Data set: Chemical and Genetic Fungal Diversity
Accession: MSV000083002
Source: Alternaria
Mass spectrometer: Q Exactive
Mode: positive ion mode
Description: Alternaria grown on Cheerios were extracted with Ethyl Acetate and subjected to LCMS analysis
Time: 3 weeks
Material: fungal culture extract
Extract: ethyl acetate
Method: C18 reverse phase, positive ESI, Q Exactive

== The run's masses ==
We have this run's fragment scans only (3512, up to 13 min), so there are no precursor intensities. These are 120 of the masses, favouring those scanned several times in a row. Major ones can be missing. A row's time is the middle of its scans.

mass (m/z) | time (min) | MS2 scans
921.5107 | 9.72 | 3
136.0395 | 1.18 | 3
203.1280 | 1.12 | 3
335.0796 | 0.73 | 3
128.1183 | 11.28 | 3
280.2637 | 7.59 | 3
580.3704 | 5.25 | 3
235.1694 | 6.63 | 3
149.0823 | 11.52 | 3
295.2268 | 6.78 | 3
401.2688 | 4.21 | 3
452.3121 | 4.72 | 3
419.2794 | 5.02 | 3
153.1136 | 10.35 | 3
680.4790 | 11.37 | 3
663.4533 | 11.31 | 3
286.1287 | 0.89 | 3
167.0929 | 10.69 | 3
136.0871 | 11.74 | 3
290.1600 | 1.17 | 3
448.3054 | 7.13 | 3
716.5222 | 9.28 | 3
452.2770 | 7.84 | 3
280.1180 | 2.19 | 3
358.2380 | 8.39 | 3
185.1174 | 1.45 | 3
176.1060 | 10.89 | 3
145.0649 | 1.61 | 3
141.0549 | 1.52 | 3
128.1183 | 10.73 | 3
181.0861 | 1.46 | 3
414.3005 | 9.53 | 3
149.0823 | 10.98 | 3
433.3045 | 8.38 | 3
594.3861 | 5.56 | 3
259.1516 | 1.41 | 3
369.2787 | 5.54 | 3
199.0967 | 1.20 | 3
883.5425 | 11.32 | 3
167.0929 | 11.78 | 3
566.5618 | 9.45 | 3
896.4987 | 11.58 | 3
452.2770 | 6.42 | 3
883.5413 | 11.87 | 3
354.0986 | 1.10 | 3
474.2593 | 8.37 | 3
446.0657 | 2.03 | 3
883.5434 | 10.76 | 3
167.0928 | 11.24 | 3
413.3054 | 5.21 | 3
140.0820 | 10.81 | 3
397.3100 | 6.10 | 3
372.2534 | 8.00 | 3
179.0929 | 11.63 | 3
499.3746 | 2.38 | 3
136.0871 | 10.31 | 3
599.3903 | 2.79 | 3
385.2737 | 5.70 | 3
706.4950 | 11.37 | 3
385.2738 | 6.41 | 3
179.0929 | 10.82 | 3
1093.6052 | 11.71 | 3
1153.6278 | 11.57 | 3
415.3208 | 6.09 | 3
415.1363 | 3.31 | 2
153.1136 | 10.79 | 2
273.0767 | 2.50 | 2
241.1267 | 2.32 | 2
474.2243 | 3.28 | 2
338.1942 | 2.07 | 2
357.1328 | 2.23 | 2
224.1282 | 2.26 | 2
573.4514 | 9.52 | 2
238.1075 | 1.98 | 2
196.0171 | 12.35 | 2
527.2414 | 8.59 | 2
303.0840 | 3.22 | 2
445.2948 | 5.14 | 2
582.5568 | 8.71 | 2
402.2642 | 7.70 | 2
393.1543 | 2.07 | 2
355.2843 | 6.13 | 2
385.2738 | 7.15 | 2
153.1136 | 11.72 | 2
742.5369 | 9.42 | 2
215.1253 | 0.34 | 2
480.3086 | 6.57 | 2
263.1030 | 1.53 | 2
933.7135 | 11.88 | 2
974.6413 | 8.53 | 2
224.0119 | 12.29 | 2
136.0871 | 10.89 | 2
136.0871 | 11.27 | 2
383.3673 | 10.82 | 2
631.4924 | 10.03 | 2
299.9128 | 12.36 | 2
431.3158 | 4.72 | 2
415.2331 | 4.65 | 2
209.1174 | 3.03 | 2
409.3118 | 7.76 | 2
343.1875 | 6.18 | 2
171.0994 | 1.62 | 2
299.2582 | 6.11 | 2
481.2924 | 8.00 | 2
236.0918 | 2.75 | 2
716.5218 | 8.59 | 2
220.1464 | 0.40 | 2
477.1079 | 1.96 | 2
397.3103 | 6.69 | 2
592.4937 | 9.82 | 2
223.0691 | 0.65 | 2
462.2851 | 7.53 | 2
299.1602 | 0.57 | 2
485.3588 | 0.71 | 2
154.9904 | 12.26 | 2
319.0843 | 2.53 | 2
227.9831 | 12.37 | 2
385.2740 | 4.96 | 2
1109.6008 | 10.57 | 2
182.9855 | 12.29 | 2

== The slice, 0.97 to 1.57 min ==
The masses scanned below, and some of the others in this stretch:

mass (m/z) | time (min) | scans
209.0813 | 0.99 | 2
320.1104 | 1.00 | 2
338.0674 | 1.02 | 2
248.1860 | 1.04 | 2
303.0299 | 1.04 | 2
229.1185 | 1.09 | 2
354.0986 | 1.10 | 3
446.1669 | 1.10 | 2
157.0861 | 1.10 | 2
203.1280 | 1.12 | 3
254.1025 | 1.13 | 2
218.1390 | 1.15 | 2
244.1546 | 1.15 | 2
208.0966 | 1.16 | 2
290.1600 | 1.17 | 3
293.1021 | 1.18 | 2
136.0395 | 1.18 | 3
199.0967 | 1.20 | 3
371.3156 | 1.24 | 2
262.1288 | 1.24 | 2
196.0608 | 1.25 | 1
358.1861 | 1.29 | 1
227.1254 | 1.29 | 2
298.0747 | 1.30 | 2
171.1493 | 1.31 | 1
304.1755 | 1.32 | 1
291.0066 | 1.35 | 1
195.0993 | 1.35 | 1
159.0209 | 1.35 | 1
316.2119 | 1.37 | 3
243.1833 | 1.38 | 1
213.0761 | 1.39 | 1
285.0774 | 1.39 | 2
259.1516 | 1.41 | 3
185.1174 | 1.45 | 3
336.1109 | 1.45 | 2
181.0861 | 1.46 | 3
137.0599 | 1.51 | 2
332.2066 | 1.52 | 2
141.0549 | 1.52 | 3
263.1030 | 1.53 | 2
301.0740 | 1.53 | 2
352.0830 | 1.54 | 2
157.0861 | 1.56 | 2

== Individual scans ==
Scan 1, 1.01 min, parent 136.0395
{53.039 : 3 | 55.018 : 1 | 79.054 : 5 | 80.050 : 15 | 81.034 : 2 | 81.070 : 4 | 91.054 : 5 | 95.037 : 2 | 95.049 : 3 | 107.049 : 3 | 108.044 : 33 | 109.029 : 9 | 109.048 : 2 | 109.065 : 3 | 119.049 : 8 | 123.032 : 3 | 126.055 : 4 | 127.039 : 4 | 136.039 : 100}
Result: Composition C7H6NO2+; not identified further. (p = 0.99).
Fragment ions:
- m/z 53.039 C4H5+
- m/z 55.018 C3H3O+
- m/z 80.050 C5H6N+
- m/z 81.034 C5H5O+
- m/z 108.044 C6H6NO+
- m/z 109.029 C6H5O2+
- m/z 123.032 C6H5NO2+•
- m/z 136.039 C7H6NO2+ (precursor)
Structure candidates for C7H7NO3 [M+H-H2O]+, most likely first:
- 36% 5-Aminosalicylic acid, Nc1ccc(O)c(C(=O)O)c1
- 12% 3-Hydroxyanthranilic acid, Nc1c(O)cccc1C(=O)O
- 6% 2-Amino-5-hydroxybenzoic acid, Nc1ccc(O)cc1C(=O)O
- 4% 3-amino-4-hydroxybenzoic acid, Nc1cc(C(=O)O)ccc1O
- 4% 3-aminosalicylic acid, Nc1cccc(C(=O)O)c1O
- 38% something else

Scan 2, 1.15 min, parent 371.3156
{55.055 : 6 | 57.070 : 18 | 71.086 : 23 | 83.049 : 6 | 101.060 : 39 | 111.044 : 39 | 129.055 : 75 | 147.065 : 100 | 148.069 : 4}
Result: [M+H]+, C22H42O4, CCCCC(CC)COC(=O)CCCCC(=O)OCC(CC)CCCC, Di(2-ethylhexyl) adipate [level 2]. Class: Lipids and lipid-like molecules / Fatty Acyls.
Fragment ions:
- m/z 55.055 C4H7+
- m/z 57.070 C4H9+ from *CCCC
- m/z 71.086 C5H11+
- m/z 101.060 C5H9O2+
- m/z 111.044 C6H7O2+
- m/z 129.055 C6H9O3+
- m/z 147.065 C6H11O4+

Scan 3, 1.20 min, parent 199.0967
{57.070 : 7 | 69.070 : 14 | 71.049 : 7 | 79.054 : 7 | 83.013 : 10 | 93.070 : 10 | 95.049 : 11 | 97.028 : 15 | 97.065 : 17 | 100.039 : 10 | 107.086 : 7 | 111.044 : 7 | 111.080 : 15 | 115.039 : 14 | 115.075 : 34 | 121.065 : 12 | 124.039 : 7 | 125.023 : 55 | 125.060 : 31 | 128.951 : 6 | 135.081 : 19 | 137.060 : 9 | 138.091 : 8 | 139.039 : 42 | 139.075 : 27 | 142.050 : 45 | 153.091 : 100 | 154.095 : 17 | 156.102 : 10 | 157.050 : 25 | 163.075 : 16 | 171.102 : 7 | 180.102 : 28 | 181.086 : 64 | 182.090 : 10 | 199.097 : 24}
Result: Composition C10H15O4+; not identified further. (p = 1.00).
Fragment ions:
- m/z 57.070 C4H9+
- m/z 69.070 C5H9+
- m/z 71.049 C4H7O+
- m/z 79.054 C6H7+
- m/z 83.013 C4H3O2+
- m/z 93.070 C7H9+
- m/z 95.049 C6H7O+
- m/z 97.028 C5H5O2+
- m/z 97.065 C6H9O+
- m/z 107.086 C8H11+
- m/z 111.044 C6H7O2+
- m/z 111.080 C7H11O+
- m/z 115.039 C5H7O3+
- m/z 115.075 C6H11O2+
- m/z 121.065 C8H9O+
- m/z 125.023 C6H5O3+
- m/z 125.060 C7H9O2+
- m/z 135.081 C9H11O+
- m/z 137.060 C8H9O2+
- m/z 139.039 C7H7O3+
- m/z 139.075 C8H11O2+
- m/z 153.091 C9H13O2+
- m/z 157.050 C7H9O4+
- m/z 163.075 C10H11O2+
- m/z 171.102 C9H15O3+
- m/z 181.086 C10H13O3+
- m/z 199.097 C10H15O4+ (precursor)

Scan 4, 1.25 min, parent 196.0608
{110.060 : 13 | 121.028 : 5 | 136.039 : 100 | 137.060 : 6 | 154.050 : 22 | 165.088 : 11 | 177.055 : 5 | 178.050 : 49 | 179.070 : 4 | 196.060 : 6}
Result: Composition C9H10NO4+; not identified further. (p = 1.00).
Fragment ions:
- m/z 110.060 C6H8NO+
- m/z 121.028 C7H5O2+
- m/z 136.039 C7H6NO2+
- m/z 137.060 C8H9O2+
- m/z 154.050 C7H8NO3+
- m/z 178.050 C9H8NO3+
- m/z 196.060 C9H10NO4+ (precursor)

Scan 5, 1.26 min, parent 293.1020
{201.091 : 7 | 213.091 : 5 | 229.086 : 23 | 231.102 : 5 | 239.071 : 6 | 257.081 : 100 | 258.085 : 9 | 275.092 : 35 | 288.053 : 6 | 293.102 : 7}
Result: [M+H]+ of C15H16O6. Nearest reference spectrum Altenuene, COc1cc(O)c2c(c1)C1=CC(O)C(O)CC1(C)OC2=O; the fit is partial, so an isomer is as likely.
Fragment ions:
- m/z 201.091 C13H13O2+
- m/z 213.091 C14H13O2+
- m/z 229.086 C14H13O3+
- m/z 231.102 C14H15O3+
- m/z 239.071 C15H11O3+
- m/z 257.081 C15H13O4+
- m/z 275.092 C15H15O5+
- m/z 293.102 C15H17O6+ (precursor)

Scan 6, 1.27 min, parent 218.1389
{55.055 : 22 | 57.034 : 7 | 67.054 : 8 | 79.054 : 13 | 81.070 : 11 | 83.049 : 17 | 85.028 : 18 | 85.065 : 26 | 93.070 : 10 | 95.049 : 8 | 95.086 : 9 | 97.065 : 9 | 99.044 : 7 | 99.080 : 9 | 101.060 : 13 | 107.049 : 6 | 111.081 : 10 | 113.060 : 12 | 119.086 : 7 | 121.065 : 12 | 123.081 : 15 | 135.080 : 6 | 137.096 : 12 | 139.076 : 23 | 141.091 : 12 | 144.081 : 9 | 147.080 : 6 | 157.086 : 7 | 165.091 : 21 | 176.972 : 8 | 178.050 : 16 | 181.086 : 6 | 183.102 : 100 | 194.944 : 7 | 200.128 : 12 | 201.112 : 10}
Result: Composition C10H20NO4+; not identified further. (p = 1.00).
Fragment ions:
- m/z 55.055 C4H7+
- m/z 57.034 C3H5O+
- m/z 67.054 C5H7+
- m/z 79.054 C6H7+
- m/z 81.070 C6H9+
- m/z 83.049 C5H7O+
- m/z 85.028 C4H5O2+
- m/z 85.065 C5H9O+
- m/z 93.070 C7H9+
- m/z 95.049 C6H7O+
- m/z 95.086 C7H11+
- m/z 97.065 C6H9O+
- m/z 99.044 C5H7O2+
- m/z 99.080 C6H11O+
- m/z 101.060 C5H9O2+
- m/z 107.049 C7H7O+
- m/z 111.081 C7H11O+
- m/z 113.060 C6H9O2+
- m/z 119.086 C9H11+
- m/z 121.065 C8H9O+
- m/z 123.081 C8H11O+
- m/z 135.080 C9H11O+
- m/z 137.096 C9H13O+
- m/z 139.076 C8H11O2+
- m/z 141.091 C8H13O2+
- m/z 147.080 C10H11O+
- m/z 157.086 C8H13O3+
- m/z 165.091 C10H13O2+
- m/z 183.102 C10H15O3+
- m/z 200.128 C10H18NO3+
- m/z 201.112 C10H17O4+

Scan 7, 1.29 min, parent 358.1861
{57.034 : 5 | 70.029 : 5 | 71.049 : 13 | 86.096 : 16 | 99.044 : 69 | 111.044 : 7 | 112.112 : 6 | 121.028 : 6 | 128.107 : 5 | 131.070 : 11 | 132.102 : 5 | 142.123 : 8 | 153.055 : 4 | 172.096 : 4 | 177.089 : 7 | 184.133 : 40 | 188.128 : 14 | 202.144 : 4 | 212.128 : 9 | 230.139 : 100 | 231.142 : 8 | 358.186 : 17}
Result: Composition C17H28NO7+; not identified further. (p = 0.97).
Fragment ions:
- m/z 57.034 C3H5O+
- m/z 70.029 C3H4NO+
- m/z 71.049 C4H7O+
- m/z 86.096 C5H12N+
- m/z 99.044 C5H7O2+
- m/z 111.044 C6H7O2+
- m/z 112.112 C7H14N+
- m/z 121.028 C7H5O2+
- m/z 128.107 C7H14NO+
- m/z 131.070 C6H11O3+
- m/z 132.102 C6H14NO2+
- m/z 142.123 C8H16NO+
- m/z 153.055 C8H9O3+
- m/z 172.096 C8H14NO3+
- m/z 184.133 C10H18NO2+
- m/z 188.128 C9H18NO3+
- m/z 202.144 C10H20NO3+
- m/z 212.128 C11H18NO3+
- m/z 230.139 C11H20NO4+
- m/z 358.186 C17H28NO7+ (precursor)

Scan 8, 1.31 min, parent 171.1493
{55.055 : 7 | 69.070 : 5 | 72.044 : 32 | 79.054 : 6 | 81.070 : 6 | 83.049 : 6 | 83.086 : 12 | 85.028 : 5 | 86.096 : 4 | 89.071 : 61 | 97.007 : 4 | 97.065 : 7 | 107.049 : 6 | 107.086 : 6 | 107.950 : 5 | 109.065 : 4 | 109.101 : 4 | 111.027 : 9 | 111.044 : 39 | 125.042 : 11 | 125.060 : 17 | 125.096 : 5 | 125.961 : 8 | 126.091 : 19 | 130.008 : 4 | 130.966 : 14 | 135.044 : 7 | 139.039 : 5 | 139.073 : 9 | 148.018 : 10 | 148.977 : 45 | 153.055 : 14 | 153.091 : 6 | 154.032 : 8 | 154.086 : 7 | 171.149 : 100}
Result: Ion C9H19N2O+, likely [M+H]+ of C9H18N2O; structure open.

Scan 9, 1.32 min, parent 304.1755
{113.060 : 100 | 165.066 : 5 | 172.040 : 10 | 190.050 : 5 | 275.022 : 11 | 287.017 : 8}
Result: Likely C=C(C)C(=O)OCCOCCOCCOC(=O)C(=C)C (C14H22O6, [M+NH4]+). (p = 0.71).
Fragment ions:
- m/z 113.060 C6H9O2+ from *CCOC(=O)C(=C)C
Structure candidates for C14H22O6 [M+NH4]+, most likely first:
- 71% C=C(C)C(=O)OCCOCCOCCOC(=O)C(=C)C
- 29% something else

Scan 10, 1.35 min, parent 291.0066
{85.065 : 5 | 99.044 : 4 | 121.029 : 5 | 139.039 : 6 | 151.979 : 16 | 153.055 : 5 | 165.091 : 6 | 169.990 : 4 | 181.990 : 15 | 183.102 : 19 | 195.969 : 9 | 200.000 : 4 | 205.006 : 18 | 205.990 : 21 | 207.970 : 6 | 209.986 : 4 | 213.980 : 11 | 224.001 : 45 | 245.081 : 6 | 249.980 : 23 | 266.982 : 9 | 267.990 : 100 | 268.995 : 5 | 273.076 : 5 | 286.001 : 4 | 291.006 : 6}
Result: Reads as iron adduct ion (FeC11H11N2O4+). (p = 0.90)

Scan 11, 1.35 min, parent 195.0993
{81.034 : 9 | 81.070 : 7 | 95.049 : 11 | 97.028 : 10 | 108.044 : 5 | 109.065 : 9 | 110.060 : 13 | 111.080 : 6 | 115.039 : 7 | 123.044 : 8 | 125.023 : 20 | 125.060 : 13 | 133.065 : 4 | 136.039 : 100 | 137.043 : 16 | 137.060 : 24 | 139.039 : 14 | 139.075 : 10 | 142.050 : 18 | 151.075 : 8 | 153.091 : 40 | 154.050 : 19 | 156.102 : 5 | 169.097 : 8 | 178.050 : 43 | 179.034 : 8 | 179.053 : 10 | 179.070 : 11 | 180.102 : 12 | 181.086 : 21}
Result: Tentative composition C9H16NaO3+. A better scan would help confirm this. Some main peaks are unassigned, so the spectrum may be mixed.

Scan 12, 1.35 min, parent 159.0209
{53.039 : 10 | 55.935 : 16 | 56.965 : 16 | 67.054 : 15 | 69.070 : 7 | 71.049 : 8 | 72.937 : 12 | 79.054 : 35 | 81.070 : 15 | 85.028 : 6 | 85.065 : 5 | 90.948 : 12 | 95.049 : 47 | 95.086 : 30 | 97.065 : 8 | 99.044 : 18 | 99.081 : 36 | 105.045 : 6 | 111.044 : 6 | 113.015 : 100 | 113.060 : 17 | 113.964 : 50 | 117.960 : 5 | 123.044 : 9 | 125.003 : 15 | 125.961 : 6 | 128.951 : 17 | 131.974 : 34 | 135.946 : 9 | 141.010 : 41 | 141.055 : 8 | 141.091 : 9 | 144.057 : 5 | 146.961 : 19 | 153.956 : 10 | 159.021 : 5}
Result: Ion C7H8ClO2+, likely [M+H]+ of C7H7ClO2; structure open.

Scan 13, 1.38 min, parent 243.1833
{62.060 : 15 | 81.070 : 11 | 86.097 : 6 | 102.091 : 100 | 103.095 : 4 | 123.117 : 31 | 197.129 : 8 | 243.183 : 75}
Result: Small ions: 123.117 C9H15+, 102.091 C5H12NO+, 86.097 C5H12N+, 81.070 C6H9+, 62.060 C2H8NO+. Formula: undetermined. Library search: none.

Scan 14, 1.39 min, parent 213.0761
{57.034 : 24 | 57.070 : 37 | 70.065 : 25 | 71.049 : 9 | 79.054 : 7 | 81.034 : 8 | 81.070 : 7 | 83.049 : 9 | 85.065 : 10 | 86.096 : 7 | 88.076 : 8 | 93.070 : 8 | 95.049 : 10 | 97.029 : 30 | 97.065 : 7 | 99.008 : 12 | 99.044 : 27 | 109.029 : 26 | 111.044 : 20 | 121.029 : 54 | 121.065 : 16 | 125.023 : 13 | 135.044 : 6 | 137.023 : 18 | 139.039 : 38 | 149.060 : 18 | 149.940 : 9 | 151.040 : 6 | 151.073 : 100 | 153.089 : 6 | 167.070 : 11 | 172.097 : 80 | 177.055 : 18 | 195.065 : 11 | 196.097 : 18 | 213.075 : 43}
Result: Losses from the precursor: H2O to 195.065, 2 H2O to 177.055, CH2O2 to 167.070, CH2O2 + H2O to 149.060. Small ions: 139.039 C7H7O3+, 125.023 C6H5O3+, 121.065 C8H9O+, 111.044 C6H7O2+, 109.029 C6H5O2+, 99.044 C5H7O2+, 99.008 C4H3O3+, 97.065 C6H9O+, 97.029 C5H5O2+, 95.049 C6H7O+, 93.070 C7H9+, 85.065 C5H9O+, 83.049 C5H7O+, 81.070 C6H9+, 81.034 C5H5O+, 79.054 C6H7+, 71.049 C4H7O+, 70.065 C4H8N+, 57.070 C4H9+, 57.034 C3H5O+. Formula: undetermined. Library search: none.

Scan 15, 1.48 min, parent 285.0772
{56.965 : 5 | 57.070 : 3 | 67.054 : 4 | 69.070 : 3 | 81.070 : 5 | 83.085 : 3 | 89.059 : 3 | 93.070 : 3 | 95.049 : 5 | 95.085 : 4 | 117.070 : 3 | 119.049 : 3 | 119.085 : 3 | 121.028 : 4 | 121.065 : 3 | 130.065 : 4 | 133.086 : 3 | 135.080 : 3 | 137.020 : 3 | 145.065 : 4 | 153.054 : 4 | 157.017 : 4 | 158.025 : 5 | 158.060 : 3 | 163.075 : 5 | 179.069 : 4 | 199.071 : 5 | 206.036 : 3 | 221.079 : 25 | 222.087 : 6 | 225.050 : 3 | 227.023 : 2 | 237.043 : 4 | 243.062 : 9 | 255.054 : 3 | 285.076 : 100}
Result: Small ions: 135.080 C9H11O+, 133.086 C6H13O3+, 130.065 C9H8N+, 121.065 C8H9O+, 119.085 C9H11+, 117.070 C9H9+, 95.085 C7H11+, 95.049 C6H7O+, 93.070 C7H9+, 89.059 C4H9O2+, 83.085 C6H11+, 81.070 C6H9+, 69.070 C5H9+, 67.054 C5H7+, 57.070 C4H9+. Formula: undetermined. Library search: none.

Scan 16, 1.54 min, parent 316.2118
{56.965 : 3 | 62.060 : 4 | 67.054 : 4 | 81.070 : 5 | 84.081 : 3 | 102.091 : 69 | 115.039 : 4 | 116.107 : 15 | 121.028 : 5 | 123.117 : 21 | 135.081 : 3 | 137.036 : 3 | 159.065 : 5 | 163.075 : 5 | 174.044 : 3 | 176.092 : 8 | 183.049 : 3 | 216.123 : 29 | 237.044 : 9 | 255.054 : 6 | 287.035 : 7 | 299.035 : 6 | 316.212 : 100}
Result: Ion C16H30NO5+, likely [M+H]+ of C16H29NO5; structure open. (p = 0.80).
Fragment ions:
- m/z 62.060 C2H8NO+
- m/z 67.054 C5H7+
- m/z 81.070 C6H9+
- m/z 84.081 C5H10N+
- m/z 102.091 C5H12NO+
- m/z 115.039 C5H7O3+
- m/z 116.107 C6H14NO+
- m/z 121.028 C7H5O2+
- m/z 123.117 C9H15+
- m/z 135.081 C9H11O+
- m/z 159.065 C7H11O4+
- m/z 163.075 C10H11O2+
- m/z 176.092 C7H14NO4+
- m/z 216.123 C10H18NO4+
- m/z 316.212 C16H30NO5+ (precursor)
Structure candidates for C16H29NO5 [M+H]+, most likely first:
- 38% COC(=O)CCC(=O)OCCN1C(C)(C)CC(O)CC1(C)C
- 14% C=C(CC(=O)OC)OOCCN1C(C)(C)CC(O)CC1(C)C
- 48% something else

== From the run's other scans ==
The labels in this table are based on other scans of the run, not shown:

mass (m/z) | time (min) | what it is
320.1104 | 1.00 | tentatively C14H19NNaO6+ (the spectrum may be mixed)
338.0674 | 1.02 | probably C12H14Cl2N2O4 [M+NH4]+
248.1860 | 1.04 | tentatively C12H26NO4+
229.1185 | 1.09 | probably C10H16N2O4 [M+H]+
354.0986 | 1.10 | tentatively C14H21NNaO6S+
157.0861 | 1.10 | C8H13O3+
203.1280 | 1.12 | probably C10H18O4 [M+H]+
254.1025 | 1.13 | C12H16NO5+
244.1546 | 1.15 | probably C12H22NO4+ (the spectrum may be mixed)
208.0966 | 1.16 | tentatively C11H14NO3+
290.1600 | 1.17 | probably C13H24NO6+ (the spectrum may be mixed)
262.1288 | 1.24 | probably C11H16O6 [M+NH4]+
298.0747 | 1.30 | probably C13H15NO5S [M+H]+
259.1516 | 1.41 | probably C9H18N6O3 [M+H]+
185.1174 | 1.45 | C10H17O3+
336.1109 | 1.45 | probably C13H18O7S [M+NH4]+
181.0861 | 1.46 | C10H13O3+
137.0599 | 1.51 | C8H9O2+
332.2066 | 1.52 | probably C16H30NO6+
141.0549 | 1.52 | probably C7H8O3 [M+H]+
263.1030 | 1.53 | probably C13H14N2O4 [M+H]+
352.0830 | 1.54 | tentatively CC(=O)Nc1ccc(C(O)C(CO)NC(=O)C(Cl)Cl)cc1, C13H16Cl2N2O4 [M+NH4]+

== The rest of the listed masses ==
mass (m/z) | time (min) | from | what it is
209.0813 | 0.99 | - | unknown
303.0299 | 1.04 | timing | probably [M+H-H2O]+ of the molecule that gives 338.0674 (C12H14Cl2N2O4)
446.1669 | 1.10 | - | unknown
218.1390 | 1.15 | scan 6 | C10H20NO4+
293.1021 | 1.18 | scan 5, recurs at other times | tentatively Altenuene or an isomer, C15H16O6 [M+H]+ (perhaps background, or a peak's tail)
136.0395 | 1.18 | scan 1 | C7H6NO2+
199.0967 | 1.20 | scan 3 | C10H15O4+
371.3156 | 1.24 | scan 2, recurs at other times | putatively Di(2-ethylhexyl) adipate, C22H42O4 [M+H]+, usually a lab contaminant (perhaps background, or a peak's tail)
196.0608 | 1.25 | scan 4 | C9H10NO4+
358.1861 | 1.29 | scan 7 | C17H28NO7+
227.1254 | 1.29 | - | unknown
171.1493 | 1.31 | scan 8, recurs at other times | probably C9H18N2O [M+H]+ (perhaps background, or a peak's tail)
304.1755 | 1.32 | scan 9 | likely C=C(C)C(=O)OCCOCCOCCOC(=O)C(=C)C, C14H22O6 [M+NH4]+, usually a lab contaminant
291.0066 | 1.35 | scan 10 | probably an iron adduct ion
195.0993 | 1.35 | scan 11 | tentatively C9H16NaO3+ (the spectrum may be mixed)
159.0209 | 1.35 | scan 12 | probably C7H7ClO2 [M+H]+
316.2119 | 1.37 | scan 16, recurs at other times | probably C16H29NO5 [M+H]+ (perhaps background, or a peak's tail)
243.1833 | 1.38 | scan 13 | unknown
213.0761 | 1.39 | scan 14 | unknown
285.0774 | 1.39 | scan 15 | unknown
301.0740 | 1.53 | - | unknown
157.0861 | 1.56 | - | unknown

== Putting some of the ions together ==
- At 1.02 min, 2 masses probably come from one molecule, C12H14Cl2N2O4: 338.0674 [M+NH4]+ and 303.0299 [M+H-H2O]+.